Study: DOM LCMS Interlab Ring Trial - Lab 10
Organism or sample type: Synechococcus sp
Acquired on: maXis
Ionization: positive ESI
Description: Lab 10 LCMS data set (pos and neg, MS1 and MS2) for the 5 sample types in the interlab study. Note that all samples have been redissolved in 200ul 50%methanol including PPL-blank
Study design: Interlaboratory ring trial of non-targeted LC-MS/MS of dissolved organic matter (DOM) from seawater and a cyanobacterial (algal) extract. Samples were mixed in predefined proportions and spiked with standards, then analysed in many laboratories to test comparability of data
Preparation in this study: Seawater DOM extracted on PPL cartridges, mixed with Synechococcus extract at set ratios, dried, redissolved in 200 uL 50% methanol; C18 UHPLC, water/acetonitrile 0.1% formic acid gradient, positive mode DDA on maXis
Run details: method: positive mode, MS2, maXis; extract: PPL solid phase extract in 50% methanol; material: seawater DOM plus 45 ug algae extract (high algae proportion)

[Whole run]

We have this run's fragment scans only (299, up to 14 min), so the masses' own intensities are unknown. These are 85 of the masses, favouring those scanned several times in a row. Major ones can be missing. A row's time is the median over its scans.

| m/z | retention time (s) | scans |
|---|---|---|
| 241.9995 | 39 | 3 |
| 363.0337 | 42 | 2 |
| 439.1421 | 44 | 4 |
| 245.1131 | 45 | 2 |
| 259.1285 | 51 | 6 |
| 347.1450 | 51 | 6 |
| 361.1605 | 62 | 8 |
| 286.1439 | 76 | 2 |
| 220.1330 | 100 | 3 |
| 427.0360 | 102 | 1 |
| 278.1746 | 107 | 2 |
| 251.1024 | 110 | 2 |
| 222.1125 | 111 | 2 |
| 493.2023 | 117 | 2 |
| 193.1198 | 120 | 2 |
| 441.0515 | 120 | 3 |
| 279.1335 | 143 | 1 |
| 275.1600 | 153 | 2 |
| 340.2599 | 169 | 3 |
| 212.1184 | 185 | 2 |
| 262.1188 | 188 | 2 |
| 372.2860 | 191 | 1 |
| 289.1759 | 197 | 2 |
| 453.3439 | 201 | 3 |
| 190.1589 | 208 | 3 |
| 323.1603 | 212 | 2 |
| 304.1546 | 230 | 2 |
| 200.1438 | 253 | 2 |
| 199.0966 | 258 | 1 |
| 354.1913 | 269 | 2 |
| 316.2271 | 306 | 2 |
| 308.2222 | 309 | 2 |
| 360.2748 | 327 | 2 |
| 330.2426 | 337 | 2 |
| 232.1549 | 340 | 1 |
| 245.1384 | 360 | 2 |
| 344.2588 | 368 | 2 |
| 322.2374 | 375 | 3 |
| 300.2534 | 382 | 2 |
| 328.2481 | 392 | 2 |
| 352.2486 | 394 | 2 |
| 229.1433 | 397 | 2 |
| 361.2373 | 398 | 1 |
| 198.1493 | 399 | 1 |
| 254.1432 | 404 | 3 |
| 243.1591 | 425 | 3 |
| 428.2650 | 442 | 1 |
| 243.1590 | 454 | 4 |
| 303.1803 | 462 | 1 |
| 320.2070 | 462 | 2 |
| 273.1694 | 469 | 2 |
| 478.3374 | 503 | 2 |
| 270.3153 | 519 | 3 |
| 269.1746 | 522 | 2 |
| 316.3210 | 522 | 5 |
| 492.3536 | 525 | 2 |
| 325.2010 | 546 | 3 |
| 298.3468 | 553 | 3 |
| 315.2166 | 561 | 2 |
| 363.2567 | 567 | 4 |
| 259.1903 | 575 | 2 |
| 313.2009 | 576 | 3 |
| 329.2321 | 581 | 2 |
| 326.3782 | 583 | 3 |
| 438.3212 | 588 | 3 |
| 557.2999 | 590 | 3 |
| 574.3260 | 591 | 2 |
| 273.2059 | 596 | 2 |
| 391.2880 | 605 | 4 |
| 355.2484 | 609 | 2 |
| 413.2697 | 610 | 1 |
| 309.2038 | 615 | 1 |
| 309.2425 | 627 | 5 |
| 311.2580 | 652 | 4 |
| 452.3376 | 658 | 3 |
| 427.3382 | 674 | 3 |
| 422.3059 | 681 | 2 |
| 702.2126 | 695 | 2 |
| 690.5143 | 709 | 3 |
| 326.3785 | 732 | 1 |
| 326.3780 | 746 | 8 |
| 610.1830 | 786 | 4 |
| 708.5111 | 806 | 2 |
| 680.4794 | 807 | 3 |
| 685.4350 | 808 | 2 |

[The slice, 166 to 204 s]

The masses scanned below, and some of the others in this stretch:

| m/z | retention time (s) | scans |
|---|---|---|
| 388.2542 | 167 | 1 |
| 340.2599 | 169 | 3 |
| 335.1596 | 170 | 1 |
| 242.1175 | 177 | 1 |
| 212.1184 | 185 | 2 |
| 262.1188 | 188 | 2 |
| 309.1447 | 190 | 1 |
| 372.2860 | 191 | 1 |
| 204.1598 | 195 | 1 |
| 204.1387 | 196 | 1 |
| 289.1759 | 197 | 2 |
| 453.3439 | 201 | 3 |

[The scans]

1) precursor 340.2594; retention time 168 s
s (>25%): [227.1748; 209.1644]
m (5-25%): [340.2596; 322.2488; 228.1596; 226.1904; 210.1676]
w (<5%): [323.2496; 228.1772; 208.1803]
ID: [M+H]+ of C18H33N3O3; best candidate, uncertain: O=C1CCCCCNC(=O)CCCCCNC(=O)CCCCCN1.
Chance of each structure for C18H33N3O3 [M+H]+:
  0.62 O=C1CCCCCNC(=O)CCCCCNC(=O)CCCCCN1
  0.38 not listed
Peak assignments:
  m/z 209.1644 C12H21N2O+
  m/z 226.1904 C12H24N3O+
  m/z 227.1748 C12H23N2O2+
  m/z 228.1596 C12H22NO3+
  m/z 322.2488 C18H32N3O2+
  m/z 340.2596 precursor

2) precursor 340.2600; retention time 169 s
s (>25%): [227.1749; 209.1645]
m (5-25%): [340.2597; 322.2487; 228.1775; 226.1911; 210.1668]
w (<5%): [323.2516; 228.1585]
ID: [M+H]+ of C18H33N3O3; best candidate, uncertain: O=C1CCCCCNC(=O)CCCCCNC(=O)CCCCCN1.
Chance of each structure for C18H33N3O3 [M+H]+:
  0.63 O=C1CCCCCNC(=O)CCCCCNC(=O)CCCCCN1
  0.37 not listed
Peak assignments:
  m/z 209.1645 C12H21N2O+
  m/z 226.1911 C12H24N3O+
  m/z 227.1749 C12H23N2O2+
  m/z 228.1585 C12H22NO3+
  m/z 322.2487 C18H32N3O2+
  m/z 340.2597 precursor

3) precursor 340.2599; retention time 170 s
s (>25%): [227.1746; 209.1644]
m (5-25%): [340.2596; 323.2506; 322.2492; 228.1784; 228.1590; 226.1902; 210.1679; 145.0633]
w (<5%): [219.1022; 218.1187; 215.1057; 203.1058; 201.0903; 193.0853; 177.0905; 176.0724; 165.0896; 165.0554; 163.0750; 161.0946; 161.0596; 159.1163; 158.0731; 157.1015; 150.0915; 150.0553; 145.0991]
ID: [M+H]+ of C18H33N3O3; best candidate, uncertain: O=C1CCCCCNC(=O)CCCCCNC(=O)CCCCCN1.
Chance of each structure for C18H33N3O3 [M+H]+:
  0.59 O=C1CCCCCNC(=O)CCCCCNC(=O)CCCCCN1
  0.41 not listed
Peak assignments:
  m/z 150.0553 C8H8NO2+
  m/z 150.0915 C9H12NO+
  m/z 157.1015 C12H13+
  m/z 159.1163 C12H15+
  m/z 209.1644 C12H21N2O+
  m/z 226.1902 C12H24N3O+
  m/z 227.1746 C12H23N2O2+
  m/z 228.1590 C12H22NO3+
  m/z 322.2492 C18H32N3O2+
  m/z 340.2596 precursor

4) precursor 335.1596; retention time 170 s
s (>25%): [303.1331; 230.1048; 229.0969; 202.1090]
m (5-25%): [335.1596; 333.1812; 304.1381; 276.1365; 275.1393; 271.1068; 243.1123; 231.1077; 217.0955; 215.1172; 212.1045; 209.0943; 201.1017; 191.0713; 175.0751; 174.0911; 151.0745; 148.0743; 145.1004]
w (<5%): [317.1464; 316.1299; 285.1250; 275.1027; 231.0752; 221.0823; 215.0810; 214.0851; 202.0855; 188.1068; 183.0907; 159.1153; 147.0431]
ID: C17H23N2O5+; most likely C17H22N2O5 as [M+H]+. No structure assigned.
Peak assignments:
  m/z 145.1004 C11H13+
  m/z 147.0431 C9H7O2+
  m/z 148.0743 C9H10NO+
  m/z 151.0745 C9H11O2+
  m/z 159.1153 C12H15+
  m/z 174.0911 C11H12NO+
  m/z 175.0751 C11H11O2+
  m/z 183.0907 C12H11N2+
  m/z 188.1068 C12H14NO+
  m/z 201.1017 C12H13N2O+
  m/z 202.0855 C12H12NO2+
  m/z 202.1090 C12H14N2O+•
  m/z 209.0943 C15H13O+
  m/z 214.0851 C13H12NO2+
  m/z 215.0810 C12H11N2O2+
  m/z 215.1172 C13H15N2O+
  m/z 217.0955 C12H13N2O2+
  m/z 229.0969 C13H13N2O2+
  m/z 230.1048 C13H14N2O2+•
  m/z 231.0752 C12H11N2O3+
  m/z 243.1123 C14H15N2O2+
  m/z 271.1068 C15H15N2O3+
  m/z 275.1027 C14H15N2O4+
  m/z 275.1393 C15H19N2O3+
  m/z 303.1331 C16H19N2O4+
  m/z 335.1596 precursor

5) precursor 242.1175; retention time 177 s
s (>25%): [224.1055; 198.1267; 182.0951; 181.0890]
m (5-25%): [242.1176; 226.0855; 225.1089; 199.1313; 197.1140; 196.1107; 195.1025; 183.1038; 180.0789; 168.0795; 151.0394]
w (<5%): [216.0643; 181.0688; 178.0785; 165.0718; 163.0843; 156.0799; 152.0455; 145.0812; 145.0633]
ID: C15H16NO2+; most likely C15H15NO2 as [M+H]+. No structure assigned.
Peak assignments:
  m/z 168.0795 C12H10N+
  m/z 181.0890 C13H11N+•
  m/z 182.0951 C13H12N+
  m/z 183.1038 C13H13N+•
  m/z 196.1107 C14H14N+
  m/z 198.1267 C14H16N+
  m/z 224.1055 C15H14NO+
  m/z 226.0855 C14H12NO2+
  m/z 242.1176 precursor

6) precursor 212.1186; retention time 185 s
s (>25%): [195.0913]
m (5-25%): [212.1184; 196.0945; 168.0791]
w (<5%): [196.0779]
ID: C13H14N3+; most likely C13H13N3 as [M+H]+. No structure assigned.
Chance of each structure for C13H13N3 [M+H]+:
  0.06 1,1-diphenylguanidine, N=C(N)N(c1ccccc1)c1ccccc1
  0.05 Trp-P-1, Cc1c(N)nc(C)c2c1[nH]c1ccccc12
  0.89 not listed
Peak assignments:
  m/z 195.0913 C13H11N2+
  m/z 212.1184 precursor

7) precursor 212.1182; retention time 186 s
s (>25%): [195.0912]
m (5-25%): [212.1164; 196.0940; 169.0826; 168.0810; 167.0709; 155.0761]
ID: C13H14N3+; most likely C13H13N3 as [M+H]+. No structure assigned.
Peak assignments:
  m/z 168.0810 C12H10N+
  m/z 195.0912 C13H11N2+
  m/z 212.1164 precursor

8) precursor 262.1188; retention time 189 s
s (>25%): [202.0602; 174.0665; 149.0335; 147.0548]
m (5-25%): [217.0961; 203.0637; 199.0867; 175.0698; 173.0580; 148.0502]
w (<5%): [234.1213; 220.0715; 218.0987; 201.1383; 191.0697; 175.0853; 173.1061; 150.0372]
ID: [M+H]+, C13H15N3O3, CC(C)C1(C)N=C(c2ncccc2C(=O)O)NC1=O, Imazapyr [level 2].
Peak assignments:
  m/z 147.0548 C8H7N2O+
  m/z 148.0502 C7H6N3O+
  m/z 149.0335 C7H5N2O2+
  m/z 173.1061 C11H13N2+
  m/z 174.0665 C9H8N3O+
  m/z 175.0853 C10H11N2O+
  m/z 191.0697 C11H11O3+
  m/z 199.0867 C12H11N2O+
  m/z 202.0602 C10H8N3O2+
  m/z 217.0961 C12H13N2O2+
  m/z 220.0715 C10H10N3O3+

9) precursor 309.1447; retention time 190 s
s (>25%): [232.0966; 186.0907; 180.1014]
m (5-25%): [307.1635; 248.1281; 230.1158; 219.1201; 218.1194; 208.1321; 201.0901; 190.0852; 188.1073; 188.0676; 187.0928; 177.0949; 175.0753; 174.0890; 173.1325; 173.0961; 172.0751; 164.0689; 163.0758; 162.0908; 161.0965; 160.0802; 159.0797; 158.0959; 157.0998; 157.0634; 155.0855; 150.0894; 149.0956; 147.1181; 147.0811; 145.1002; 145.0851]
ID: Ion formula probably C15H21N2O5+.
Peak assignments:
  m/z 145.0851 C7H13O3+
  m/z 145.1002 C11H13+
  m/z 149.0956 C10H13O+
  m/z 155.0855 C12H11+
  m/z 157.0634 C11H9O+
  m/z 157.0998 C12H13+
  m/z 158.0959 C11H12N+
  m/z 159.0797 C11H11O+
  m/z 161.0965 C11H13O+
  m/z 162.0908 C10H12NO+
  m/z 172.0751 C11H10NO+
  m/z 173.0961 C12H13O+
  m/z 173.1325 C13H17+
  m/z 175.0753 C11H11O2+
  m/z 180.1014 C10H14NO2+
  m/z 186.0907 C12H12NO+
  m/z 188.1073 C12H14NO+
  m/z 190.0852 C11H12NO2+
  m/z 201.0901 C13H13O2+
  m/z 208.1321 C12H18NO2+
  m/z 230.1158 C14H16NO2+
  m/z 232.0966 C13H14NO3+
  m/z 248.1281 C14H18NO3+

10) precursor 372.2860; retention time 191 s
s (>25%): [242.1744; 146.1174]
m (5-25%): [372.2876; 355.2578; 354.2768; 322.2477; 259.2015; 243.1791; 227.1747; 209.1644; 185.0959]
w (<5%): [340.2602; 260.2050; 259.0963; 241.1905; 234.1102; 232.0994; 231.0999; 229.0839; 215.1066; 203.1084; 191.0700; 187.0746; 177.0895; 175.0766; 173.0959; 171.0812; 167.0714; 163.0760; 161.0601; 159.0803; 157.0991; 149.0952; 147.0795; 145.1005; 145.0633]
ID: C19H38N3O4+; most likely C19H37N3O4 as [M+H]+. No structure assigned.
Peak assignments:
  m/z 146.1174 C7H16NO2+
  m/z 147.0795 C10H11O+
  m/z 149.0952 C10H13O+
  m/z 161.0601 C10H9O2+
  m/z 173.0959 C12H13O+
  m/z 185.0959 C13H13O+
  m/z 209.1644 C12H21N2O+
  m/z 227.1747 C12H23N2O2+
  m/z 241.1905 C13H25N2O2+
  m/z 242.1744 C13H24NO3+
  m/z 259.2015 C13H27N2O3+
  m/z 322.2477 C18H32N3O2+
  m/z 355.2578 C19H35N2O4+
  m/z 372.2876 precursor

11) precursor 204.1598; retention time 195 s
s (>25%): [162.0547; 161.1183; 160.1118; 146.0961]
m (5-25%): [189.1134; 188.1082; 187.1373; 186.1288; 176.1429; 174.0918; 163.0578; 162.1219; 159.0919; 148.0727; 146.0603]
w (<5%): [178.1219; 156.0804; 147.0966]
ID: Fragments with one fitting formula: 146.0961 C10H12N+. Formula: undetermined. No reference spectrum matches.

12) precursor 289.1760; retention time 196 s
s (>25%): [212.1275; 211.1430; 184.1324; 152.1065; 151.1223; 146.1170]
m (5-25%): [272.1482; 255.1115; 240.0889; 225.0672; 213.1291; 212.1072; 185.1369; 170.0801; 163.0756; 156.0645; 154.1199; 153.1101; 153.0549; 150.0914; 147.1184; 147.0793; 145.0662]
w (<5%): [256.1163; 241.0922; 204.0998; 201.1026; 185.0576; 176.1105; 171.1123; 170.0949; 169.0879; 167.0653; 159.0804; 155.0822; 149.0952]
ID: C13H25N2O5+; most likely C13H24N2O5 as [M+H]+. No structure assigned. Likely class: Carboxylic acids and derivatives.
Peak assignments:
  m/z 146.1170 C7H16NO2+
  m/z 147.0793 C10H11O+
  m/z 149.0952 C10H13O+
  m/z 150.0914 C9H12NO+
  m/z 151.1223 C9H15N2+
  m/z 152.1065 C9H14NO+
  m/z 153.0549 C8H9O3+
  m/z 156.0645 C7H10NO3+
  m/z 163.0756 C10H11O2+
  m/z 170.0801 C8H12NO3+
  m/z 170.0949 C12H12N+
  m/z 184.1324 C10H18NO2+
  m/z 211.1430 C11H19N2O2+
  m/z 212.1275 C11H18NO3+
  m/z 272.1482 C13H22NO5+

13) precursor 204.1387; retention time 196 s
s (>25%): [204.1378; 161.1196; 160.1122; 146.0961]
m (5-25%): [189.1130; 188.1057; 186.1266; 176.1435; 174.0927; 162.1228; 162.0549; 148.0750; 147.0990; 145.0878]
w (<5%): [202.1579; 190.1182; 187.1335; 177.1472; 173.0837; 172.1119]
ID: C13H18NO+; most likely C13H17NO as [M+H]+. No structure assigned.
Peak assignments:
  m/z 145.0878 C10H11N+•
  m/z 146.0961 C10H12N+
  m/z 148.0750 C9H10NO+
  m/z 160.1122 C11H14N+
  m/z 161.1196 C11H15N+•
  m/z 172.1119 C12H14N+
  m/z 176.1435 C12H18N+
  m/z 186.1266 C13H16N+
  m/z 188.1057 C12H14NO+
  m/z 204.1378 precursor

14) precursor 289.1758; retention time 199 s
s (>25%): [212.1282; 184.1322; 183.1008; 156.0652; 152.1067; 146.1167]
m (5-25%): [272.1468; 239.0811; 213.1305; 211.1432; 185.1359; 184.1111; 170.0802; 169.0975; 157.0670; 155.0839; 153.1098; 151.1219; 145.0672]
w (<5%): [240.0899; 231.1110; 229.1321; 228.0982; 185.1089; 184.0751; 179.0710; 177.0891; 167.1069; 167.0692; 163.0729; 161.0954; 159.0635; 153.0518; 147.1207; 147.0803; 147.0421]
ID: C13H25N2O5+; most likely C13H24N2O5 as [M+H]+. No structure assigned. Likely class: Carboxylic acids and derivatives.
Peak assignments:
  m/z 146.1167 C7H16NO2+
  m/z 147.0803 C10H11O+
  m/z 151.1219 C9H15N2+
  m/z 152.1067 C9H14NO+
  m/z 156.0652 C7H10NO3+
  m/z 169.0975 C8H13N2O2+
  m/z 170.0802 C8H12NO3+
  m/z 183.1008 C10H15O3+
  m/z 184.1322 C10H18NO2+
  m/z 211.1432 C11H19N2O2+
  m/z 212.1282 C11H18NO3+

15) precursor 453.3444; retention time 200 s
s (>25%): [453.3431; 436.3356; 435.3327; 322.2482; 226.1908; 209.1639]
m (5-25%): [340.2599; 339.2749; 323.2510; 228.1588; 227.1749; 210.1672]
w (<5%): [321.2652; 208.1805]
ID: Ion formula C24H45N4O4+; adduct and structure open. Likely class: Lactams.
Peak assignments:
  m/z 208.1805 C12H22N3+
  m/z 209.1639 C12H21N2O+
  m/z 226.1908 C12H24N3O+
  m/z 227.1749 C12H23N2O2+
  m/z 228.1588 C12H22NO3+
  m/z 322.2482 C18H32N3O2+
  m/z 339.2749 C18H35N4O2+
  m/z 435.3327 C24H43N4O3+
  m/z 453.3431 precursor

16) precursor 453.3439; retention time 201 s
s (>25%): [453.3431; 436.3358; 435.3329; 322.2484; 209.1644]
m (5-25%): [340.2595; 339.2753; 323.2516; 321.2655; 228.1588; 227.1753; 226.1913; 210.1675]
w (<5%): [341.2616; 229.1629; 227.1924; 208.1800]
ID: Ion formula C24H45N4O4+; adduct and structure open. Likely class: Lactams.
Peak assignments:
  m/z 208.1800 C12H22N3+
  m/z 209.1644 C12H21N2O+
  m/z 226.1913 C12H24N3O+
  m/z 227.1753 C12H23N2O2+
  m/z 228.1588 C12H22NO3+
  m/z 322.2484 C18H32N3O2+
  m/z 339.2753 C18H35N4O2+
  m/z 435.3329 C24H43N4O3+
  m/z 453.3431 precursor

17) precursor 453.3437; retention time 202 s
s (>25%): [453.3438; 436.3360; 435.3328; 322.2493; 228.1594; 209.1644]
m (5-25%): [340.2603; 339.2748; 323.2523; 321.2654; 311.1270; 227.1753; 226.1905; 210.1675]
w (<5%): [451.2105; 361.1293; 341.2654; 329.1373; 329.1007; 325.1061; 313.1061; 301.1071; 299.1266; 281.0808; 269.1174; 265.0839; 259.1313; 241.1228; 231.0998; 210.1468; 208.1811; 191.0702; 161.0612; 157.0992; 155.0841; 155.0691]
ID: Ion formula C24H45N4O4+; adduct and structure open.
Peak assignments:
  m/z 209.1644 C12H21N2O+
  m/z 226.1905 C12H24N3O+
  m/z 227.1753 C12H23N2O2+
  m/z 228.1594 C12H22NO3+
  m/z 339.2748 C18H35N4O2+
  m/z 435.3328 C24H43N4O3+
  m/z 453.3438 precursor

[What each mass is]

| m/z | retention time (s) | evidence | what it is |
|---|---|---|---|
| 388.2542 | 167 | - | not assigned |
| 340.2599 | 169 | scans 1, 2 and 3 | tentatively O=C1CCCCCNC(=O)CCCCCNC(=O)CCCCCN1, C18H33N3O3 [M+H]+, usually a lab contaminant |
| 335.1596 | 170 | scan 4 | probably C17H22N2O5 [M+H]+ |
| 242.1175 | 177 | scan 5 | probably C15H15NO2 [M+H]+ |
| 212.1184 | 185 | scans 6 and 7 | probably C13H13N3 [M+H]+ |
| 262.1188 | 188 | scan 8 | putatively Imazapyr, C13H15N3O3 [M+H]+ |
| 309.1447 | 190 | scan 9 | tentatively C15H21N2O5+ |
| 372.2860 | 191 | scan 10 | probably C19H37N3O4 [M+H]+ |
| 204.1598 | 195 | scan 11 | not assigned |
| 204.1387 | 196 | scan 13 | probably C13H17NO [M+H]+ |
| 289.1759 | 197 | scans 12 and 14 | probably C13H24N2O5 [M+H]+ |
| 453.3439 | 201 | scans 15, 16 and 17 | C24H45N4O4+ |